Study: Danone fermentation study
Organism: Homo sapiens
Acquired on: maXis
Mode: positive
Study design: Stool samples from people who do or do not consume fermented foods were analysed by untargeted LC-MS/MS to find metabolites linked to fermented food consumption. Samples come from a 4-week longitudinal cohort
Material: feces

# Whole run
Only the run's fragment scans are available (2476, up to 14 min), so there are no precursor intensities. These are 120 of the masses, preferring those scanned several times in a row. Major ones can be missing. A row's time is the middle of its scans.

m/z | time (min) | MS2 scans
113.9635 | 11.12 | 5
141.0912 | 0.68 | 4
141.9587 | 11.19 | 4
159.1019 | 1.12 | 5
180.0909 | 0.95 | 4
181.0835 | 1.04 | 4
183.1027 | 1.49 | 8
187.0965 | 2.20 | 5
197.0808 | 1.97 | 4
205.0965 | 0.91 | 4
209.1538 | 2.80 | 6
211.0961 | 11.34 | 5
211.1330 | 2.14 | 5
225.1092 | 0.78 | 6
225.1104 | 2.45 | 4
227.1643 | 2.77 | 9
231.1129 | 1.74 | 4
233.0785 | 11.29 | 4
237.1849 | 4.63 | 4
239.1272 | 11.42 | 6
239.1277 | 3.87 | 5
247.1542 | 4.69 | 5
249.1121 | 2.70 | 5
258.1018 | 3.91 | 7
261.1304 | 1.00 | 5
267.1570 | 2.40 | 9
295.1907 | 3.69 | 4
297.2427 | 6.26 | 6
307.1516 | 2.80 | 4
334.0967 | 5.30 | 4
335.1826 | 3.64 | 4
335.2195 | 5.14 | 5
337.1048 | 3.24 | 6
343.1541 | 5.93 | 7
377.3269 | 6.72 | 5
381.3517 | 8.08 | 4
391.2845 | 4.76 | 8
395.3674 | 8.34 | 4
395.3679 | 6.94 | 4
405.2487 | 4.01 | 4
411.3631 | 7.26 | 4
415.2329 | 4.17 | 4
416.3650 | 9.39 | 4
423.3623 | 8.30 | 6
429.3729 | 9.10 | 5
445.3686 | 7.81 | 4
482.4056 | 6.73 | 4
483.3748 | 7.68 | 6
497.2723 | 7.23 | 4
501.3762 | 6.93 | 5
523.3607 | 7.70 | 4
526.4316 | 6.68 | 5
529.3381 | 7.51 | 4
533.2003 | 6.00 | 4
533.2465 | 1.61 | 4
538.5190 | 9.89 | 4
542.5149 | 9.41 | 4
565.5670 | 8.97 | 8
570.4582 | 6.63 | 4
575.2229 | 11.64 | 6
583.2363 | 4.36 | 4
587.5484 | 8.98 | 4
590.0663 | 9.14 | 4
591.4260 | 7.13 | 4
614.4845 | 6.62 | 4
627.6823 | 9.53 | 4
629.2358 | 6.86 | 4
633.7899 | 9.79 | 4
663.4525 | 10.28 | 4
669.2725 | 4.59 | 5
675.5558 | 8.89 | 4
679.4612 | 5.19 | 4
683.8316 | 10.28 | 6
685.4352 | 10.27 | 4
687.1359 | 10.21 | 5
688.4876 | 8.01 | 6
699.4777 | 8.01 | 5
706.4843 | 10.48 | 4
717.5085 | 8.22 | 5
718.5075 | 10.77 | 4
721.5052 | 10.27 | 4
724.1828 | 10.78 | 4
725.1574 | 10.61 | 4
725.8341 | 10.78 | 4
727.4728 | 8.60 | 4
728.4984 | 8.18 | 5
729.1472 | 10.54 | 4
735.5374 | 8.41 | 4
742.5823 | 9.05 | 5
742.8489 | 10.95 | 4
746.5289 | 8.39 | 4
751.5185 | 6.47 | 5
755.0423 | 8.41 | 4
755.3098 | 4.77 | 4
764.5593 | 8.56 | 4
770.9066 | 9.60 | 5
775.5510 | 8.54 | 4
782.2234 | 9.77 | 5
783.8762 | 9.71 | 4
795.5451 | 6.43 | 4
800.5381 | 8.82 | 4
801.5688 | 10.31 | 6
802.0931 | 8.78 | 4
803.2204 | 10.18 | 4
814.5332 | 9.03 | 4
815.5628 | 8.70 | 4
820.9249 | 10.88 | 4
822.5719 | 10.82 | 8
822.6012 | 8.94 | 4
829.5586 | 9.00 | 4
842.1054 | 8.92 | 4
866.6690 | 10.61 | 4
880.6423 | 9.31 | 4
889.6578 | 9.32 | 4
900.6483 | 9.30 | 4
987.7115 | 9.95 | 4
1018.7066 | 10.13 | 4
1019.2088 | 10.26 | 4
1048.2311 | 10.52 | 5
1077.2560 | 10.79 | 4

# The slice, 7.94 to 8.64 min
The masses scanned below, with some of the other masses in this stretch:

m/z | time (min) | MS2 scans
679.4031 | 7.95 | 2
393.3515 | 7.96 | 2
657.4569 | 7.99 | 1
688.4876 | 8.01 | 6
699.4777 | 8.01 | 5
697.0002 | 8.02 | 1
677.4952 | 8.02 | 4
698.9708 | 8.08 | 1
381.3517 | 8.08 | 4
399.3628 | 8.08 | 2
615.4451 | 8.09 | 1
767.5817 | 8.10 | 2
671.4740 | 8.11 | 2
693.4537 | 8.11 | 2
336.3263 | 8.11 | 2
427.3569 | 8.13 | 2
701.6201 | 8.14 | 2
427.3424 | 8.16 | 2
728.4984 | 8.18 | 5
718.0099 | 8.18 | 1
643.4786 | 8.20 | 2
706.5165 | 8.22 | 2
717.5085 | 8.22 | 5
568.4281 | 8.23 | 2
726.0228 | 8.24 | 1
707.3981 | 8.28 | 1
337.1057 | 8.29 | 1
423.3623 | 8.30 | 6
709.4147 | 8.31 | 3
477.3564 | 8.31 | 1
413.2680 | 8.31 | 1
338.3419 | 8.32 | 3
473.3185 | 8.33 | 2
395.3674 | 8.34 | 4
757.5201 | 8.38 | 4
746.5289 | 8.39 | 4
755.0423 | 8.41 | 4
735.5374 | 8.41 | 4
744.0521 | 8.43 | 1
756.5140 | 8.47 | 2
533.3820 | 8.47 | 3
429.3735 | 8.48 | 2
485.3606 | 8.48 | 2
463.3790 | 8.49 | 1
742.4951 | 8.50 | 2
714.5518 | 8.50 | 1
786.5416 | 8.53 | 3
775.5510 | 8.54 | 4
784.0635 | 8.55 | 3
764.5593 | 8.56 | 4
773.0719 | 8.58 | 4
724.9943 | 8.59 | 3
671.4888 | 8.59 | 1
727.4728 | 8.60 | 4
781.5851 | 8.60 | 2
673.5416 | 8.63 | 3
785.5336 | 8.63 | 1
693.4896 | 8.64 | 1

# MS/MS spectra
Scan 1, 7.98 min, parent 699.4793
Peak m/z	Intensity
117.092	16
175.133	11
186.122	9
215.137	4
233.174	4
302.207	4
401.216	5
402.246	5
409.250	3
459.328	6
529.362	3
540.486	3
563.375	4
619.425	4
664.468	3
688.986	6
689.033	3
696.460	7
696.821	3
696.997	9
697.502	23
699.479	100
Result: Best ion formula, uncertain: C40H68NaO8+. Another ion of the same compound would help confirm this.

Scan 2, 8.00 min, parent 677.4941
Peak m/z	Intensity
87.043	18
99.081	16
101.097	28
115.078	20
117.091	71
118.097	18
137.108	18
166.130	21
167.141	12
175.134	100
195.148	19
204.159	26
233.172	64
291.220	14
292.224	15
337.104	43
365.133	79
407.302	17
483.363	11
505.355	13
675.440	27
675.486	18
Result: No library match. Formula: undetermined. Fragments with one fitting formula: 137.108 C8H13N2+, 117.091 C6H13O2+, 99.081 C6H11O+.

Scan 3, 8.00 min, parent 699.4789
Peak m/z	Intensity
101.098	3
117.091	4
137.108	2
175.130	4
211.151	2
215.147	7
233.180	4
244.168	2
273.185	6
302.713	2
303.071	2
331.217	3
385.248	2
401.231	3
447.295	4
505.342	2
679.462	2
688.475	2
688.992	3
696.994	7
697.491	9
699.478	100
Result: Best ion formula, uncertain: C40H68NaO8+. Another ion of the same compound would help confirm this.

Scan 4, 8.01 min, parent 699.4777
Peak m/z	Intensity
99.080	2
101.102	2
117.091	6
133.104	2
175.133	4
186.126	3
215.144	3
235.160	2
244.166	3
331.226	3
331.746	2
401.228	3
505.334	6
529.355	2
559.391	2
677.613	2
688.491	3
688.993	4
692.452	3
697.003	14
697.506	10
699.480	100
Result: Best ion formula, uncertain: C40H68NaO8+. Another ion of the same compound would help confirm this.

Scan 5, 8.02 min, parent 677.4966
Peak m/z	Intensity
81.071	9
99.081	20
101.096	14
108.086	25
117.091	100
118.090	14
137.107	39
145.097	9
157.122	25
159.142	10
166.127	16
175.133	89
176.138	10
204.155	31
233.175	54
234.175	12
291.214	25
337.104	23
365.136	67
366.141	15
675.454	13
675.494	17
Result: Best ion formula, uncertain: C40H69O8+. This scan alone may not settle the call.

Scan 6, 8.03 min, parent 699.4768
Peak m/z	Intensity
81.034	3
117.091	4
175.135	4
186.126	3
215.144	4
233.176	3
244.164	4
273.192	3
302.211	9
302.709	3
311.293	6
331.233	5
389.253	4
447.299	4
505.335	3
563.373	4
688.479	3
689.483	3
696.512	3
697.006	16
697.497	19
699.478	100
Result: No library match. Formula: undetermined. Fragments with one fitting formula: 81.034 C5H5O+.

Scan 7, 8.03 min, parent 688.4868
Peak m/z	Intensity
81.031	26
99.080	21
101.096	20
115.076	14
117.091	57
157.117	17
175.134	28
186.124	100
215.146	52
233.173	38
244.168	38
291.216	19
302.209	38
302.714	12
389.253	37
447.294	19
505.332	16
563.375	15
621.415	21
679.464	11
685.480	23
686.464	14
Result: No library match. Formula: undetermined. Fragments with one fitting formula: 115.076 C6H11O2+, 101.096 C6H13O+, 99.080 C6H11O+.

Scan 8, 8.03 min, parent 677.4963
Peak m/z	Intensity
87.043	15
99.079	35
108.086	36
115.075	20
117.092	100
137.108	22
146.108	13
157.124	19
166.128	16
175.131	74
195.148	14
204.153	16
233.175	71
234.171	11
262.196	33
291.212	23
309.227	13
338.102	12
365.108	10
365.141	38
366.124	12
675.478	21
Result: Best ion formula, uncertain: C40H69O8+. This scan alone may not settle the call.

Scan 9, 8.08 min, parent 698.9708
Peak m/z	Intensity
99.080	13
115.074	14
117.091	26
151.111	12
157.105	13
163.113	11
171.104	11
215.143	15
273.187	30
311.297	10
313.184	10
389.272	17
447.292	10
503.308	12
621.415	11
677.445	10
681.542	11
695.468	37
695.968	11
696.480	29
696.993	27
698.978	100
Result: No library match. Formula: undetermined. Fragments with one fitting formula: 117.091 C6H13O2+, 99.080 C6H11O+.

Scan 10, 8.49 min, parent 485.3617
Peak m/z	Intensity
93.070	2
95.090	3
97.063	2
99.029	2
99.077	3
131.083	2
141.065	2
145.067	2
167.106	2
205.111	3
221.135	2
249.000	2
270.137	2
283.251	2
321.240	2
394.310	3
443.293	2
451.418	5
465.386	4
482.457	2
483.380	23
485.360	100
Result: Best ion formula, uncertain: C29H50NaO4+. Another ion of the same compound would help confirm this.

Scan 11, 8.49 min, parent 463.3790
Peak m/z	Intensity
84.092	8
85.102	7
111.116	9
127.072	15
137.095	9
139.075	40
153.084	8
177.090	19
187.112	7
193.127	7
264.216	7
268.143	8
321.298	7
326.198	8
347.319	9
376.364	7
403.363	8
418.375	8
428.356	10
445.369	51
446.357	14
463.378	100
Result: Best ion formula, uncertain: C29H51O4+.

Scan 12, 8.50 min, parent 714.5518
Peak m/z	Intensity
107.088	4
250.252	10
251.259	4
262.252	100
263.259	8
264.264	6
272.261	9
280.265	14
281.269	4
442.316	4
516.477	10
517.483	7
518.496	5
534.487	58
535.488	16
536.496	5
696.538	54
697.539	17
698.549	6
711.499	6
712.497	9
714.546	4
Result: A weak lead: HexCer 34:2;O3, C40H75NO9, [M+H]+. Estimated probability 0.59.
Peaks:
  714.546 = C40H76NO9+ (precursor)
  696.538 = C40H74NO8+ (loss of H2O)
  534.487 = C34H64NO3+ (loss of C6H12O6)
  517.483 = C31H65O5+ (loss of C9H11NO4)
  516.477 = C34H62NO2+ (loss of C6H14O7)
  262.252 = C18H32N+
  250.252 = C17H32N+

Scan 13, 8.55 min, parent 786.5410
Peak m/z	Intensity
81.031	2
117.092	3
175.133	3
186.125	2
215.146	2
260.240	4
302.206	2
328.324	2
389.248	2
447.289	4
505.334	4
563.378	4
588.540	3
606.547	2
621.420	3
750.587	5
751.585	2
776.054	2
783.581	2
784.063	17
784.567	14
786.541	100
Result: Best ion formula, uncertain: C46H77NO7P+. This scan alone may not settle the call.

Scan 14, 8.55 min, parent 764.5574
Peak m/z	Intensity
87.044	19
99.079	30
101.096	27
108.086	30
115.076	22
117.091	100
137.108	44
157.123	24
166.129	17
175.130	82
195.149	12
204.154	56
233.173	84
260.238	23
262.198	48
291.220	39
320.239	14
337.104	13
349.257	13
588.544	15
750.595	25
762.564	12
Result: Best ion formula, uncertain: C44H79NO7P+. This scan alone may not settle the call.

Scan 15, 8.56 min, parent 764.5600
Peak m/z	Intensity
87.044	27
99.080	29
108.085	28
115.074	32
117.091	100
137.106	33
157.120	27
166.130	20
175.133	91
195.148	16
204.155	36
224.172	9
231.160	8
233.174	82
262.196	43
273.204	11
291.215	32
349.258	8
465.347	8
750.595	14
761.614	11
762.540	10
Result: A weak lead: PC 36:4, C44H80NO8P, [M+H-H2O]+. This scan alone may not settle the call. Estimated probability 0.68.
Peaks:
  465.347 = C28H50O3P+
  233.174 = C12H25O4+
  231.160 = C12H23O4+
  175.133 = C9H19O3+
  117.091 = C6H13O2+
  115.074 = C6H11O2+
  99.080 = C6H11O+
  87.044 = C4H7O2+

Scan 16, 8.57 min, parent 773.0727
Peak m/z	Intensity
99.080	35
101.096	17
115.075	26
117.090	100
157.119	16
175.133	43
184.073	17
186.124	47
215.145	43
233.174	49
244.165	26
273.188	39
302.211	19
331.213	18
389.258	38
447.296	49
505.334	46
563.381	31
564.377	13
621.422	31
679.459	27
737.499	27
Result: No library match. Formula: undetermined. Fragments with one fitting formula: 115.075 C6H11O2+, 99.080 C6H11O+.

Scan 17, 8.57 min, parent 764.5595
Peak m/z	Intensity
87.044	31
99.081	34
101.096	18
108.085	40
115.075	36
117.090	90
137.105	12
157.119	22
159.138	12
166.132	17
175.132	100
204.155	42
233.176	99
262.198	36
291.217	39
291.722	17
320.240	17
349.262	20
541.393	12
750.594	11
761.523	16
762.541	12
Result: Best ion formula, uncertain: C44H79NO7P+. This scan alone may not settle the call.

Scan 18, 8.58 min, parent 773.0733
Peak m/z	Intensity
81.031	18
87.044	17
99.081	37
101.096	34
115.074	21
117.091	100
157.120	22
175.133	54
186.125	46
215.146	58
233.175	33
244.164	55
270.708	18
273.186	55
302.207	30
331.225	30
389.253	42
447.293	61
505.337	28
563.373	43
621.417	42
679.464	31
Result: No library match. Formula: undetermined. Fragments with one fitting formula: 117.091 C6H13O2+, 101.096 C6H13O+, 99.081 C6H11O+, 87.044 C4H7O2+.

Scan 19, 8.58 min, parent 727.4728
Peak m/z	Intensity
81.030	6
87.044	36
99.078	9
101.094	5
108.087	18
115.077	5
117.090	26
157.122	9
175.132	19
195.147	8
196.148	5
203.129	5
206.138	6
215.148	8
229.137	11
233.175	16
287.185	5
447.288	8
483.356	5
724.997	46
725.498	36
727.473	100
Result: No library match. Formula: undetermined. Fragments with one fitting formula: 157.122 C9H17O2+, 87.044 C4H7O2+.

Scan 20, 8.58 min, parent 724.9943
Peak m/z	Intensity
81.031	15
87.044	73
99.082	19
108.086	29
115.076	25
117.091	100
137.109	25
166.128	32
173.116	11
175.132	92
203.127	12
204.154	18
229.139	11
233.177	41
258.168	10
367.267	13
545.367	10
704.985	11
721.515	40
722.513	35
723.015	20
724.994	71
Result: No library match. Formula: undetermined. Mass differences fit HF to 704.985. Fragments with one fitting formula: 115.076 C6H11O2+, 87.044 C4H7O2+.

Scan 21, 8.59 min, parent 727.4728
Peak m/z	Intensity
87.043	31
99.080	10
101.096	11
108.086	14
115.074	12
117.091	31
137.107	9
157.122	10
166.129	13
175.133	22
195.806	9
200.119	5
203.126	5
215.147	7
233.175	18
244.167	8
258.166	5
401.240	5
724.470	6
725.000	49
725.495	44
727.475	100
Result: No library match. Formula: undetermined. Fragments with one fitting formula: 157.122 C9H17O2+, 137.107 C8H13N2+, 87.043 C4H7O2+.

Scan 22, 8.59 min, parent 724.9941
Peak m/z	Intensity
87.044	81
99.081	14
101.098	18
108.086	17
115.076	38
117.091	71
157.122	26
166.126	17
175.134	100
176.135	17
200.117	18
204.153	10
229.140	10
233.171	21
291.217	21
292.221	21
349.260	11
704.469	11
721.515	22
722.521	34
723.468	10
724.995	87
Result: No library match. Formula: undetermined. Fragments with one fitting formula: 157.122 C9H17O2+, 115.076 C6H11O2+, 99.081 C6H11O+, 87.044 C4H7O2+.

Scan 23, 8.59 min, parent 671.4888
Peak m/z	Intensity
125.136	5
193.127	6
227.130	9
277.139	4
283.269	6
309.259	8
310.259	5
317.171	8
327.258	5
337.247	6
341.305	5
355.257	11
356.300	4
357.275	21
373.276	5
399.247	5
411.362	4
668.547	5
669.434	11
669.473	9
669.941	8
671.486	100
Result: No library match. Formula: undetermined.

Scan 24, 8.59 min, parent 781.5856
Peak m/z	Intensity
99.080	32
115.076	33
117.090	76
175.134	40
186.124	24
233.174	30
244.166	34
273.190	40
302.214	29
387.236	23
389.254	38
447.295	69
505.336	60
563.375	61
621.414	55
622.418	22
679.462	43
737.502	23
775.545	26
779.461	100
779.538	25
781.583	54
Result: Best ion formula, uncertain: C44H82N2O7P+. Another ion of the same compound would help confirm this.

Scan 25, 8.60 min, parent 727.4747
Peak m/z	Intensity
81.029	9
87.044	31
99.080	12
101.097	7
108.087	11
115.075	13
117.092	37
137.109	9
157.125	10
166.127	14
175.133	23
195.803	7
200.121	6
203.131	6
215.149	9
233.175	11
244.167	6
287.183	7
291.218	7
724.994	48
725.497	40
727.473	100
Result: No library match. Formula: undetermined. Fragments with one fitting formula: 117.092 C6H13O2+, 115.075 C6H11O2+, 87.044 C4H7O2+.

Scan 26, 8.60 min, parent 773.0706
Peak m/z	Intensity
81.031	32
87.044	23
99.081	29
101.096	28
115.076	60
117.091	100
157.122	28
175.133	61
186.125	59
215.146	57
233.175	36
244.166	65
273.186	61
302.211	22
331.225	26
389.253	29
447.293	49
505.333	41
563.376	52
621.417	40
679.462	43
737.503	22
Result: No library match. Formula: undetermined. Fragments with one fitting formula: 157.122 C9H17O2+, 117.091 C6H13O2+, 115.076 C6H11O2+, 99.081 C6H11O+, 87.044 C4H7O2+.

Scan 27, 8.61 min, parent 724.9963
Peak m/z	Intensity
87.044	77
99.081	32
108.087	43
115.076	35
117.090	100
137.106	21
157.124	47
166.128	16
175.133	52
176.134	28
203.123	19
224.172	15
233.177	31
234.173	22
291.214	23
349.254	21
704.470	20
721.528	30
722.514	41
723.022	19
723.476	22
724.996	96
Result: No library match. Formula: undetermined. Fragments with one fitting formula: 115.076 C6H11O2+, 87.044 C4H7O2+.

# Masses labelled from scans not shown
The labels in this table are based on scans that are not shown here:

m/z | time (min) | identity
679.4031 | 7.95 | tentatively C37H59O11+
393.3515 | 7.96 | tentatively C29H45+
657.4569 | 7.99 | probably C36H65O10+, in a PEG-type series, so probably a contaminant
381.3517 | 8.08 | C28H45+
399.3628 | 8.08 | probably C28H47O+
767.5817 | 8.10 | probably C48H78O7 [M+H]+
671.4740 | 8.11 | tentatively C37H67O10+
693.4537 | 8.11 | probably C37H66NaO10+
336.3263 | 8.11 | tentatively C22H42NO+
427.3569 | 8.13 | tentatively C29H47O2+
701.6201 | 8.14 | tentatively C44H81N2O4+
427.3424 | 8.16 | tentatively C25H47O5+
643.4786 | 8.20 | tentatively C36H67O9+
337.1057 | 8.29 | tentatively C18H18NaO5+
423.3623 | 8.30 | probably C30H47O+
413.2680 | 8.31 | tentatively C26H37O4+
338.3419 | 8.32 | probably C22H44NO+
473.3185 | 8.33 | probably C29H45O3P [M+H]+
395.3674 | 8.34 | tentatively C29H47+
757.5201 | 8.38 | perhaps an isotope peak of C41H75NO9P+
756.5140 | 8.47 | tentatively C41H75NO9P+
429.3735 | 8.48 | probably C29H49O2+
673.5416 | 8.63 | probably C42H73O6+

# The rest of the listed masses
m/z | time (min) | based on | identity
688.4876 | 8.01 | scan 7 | unknown
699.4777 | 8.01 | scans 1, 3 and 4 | tentatively C40H68NaO8+
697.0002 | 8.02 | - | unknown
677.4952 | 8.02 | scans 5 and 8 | tentatively C40H69O8+
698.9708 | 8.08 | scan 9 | unknown
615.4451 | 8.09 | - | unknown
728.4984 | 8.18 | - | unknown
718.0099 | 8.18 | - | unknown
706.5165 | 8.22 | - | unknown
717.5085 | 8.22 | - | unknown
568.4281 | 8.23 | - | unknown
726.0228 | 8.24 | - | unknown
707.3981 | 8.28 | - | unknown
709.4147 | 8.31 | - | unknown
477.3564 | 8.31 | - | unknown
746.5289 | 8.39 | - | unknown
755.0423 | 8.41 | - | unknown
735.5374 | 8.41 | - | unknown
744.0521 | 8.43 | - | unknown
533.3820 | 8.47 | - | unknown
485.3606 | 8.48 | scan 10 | tentatively C29H50NaO4+
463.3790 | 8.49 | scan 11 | tentatively C29H51O4+
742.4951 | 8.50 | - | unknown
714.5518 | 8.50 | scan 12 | tentatively HexCer 34:2;O3, C40H75NO9 [M+H]+
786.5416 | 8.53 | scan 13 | tentatively C46H77NO7P+
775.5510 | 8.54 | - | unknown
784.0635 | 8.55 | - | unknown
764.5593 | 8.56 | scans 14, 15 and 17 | tentatively PC 36:4, C44H80NO8P [M+H-H2O]+
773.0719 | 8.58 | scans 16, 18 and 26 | unknown
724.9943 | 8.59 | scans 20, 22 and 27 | unknown
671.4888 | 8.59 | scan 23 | unknown
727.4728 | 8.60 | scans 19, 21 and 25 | unknown
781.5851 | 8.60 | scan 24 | tentatively C44H82N2O7P+
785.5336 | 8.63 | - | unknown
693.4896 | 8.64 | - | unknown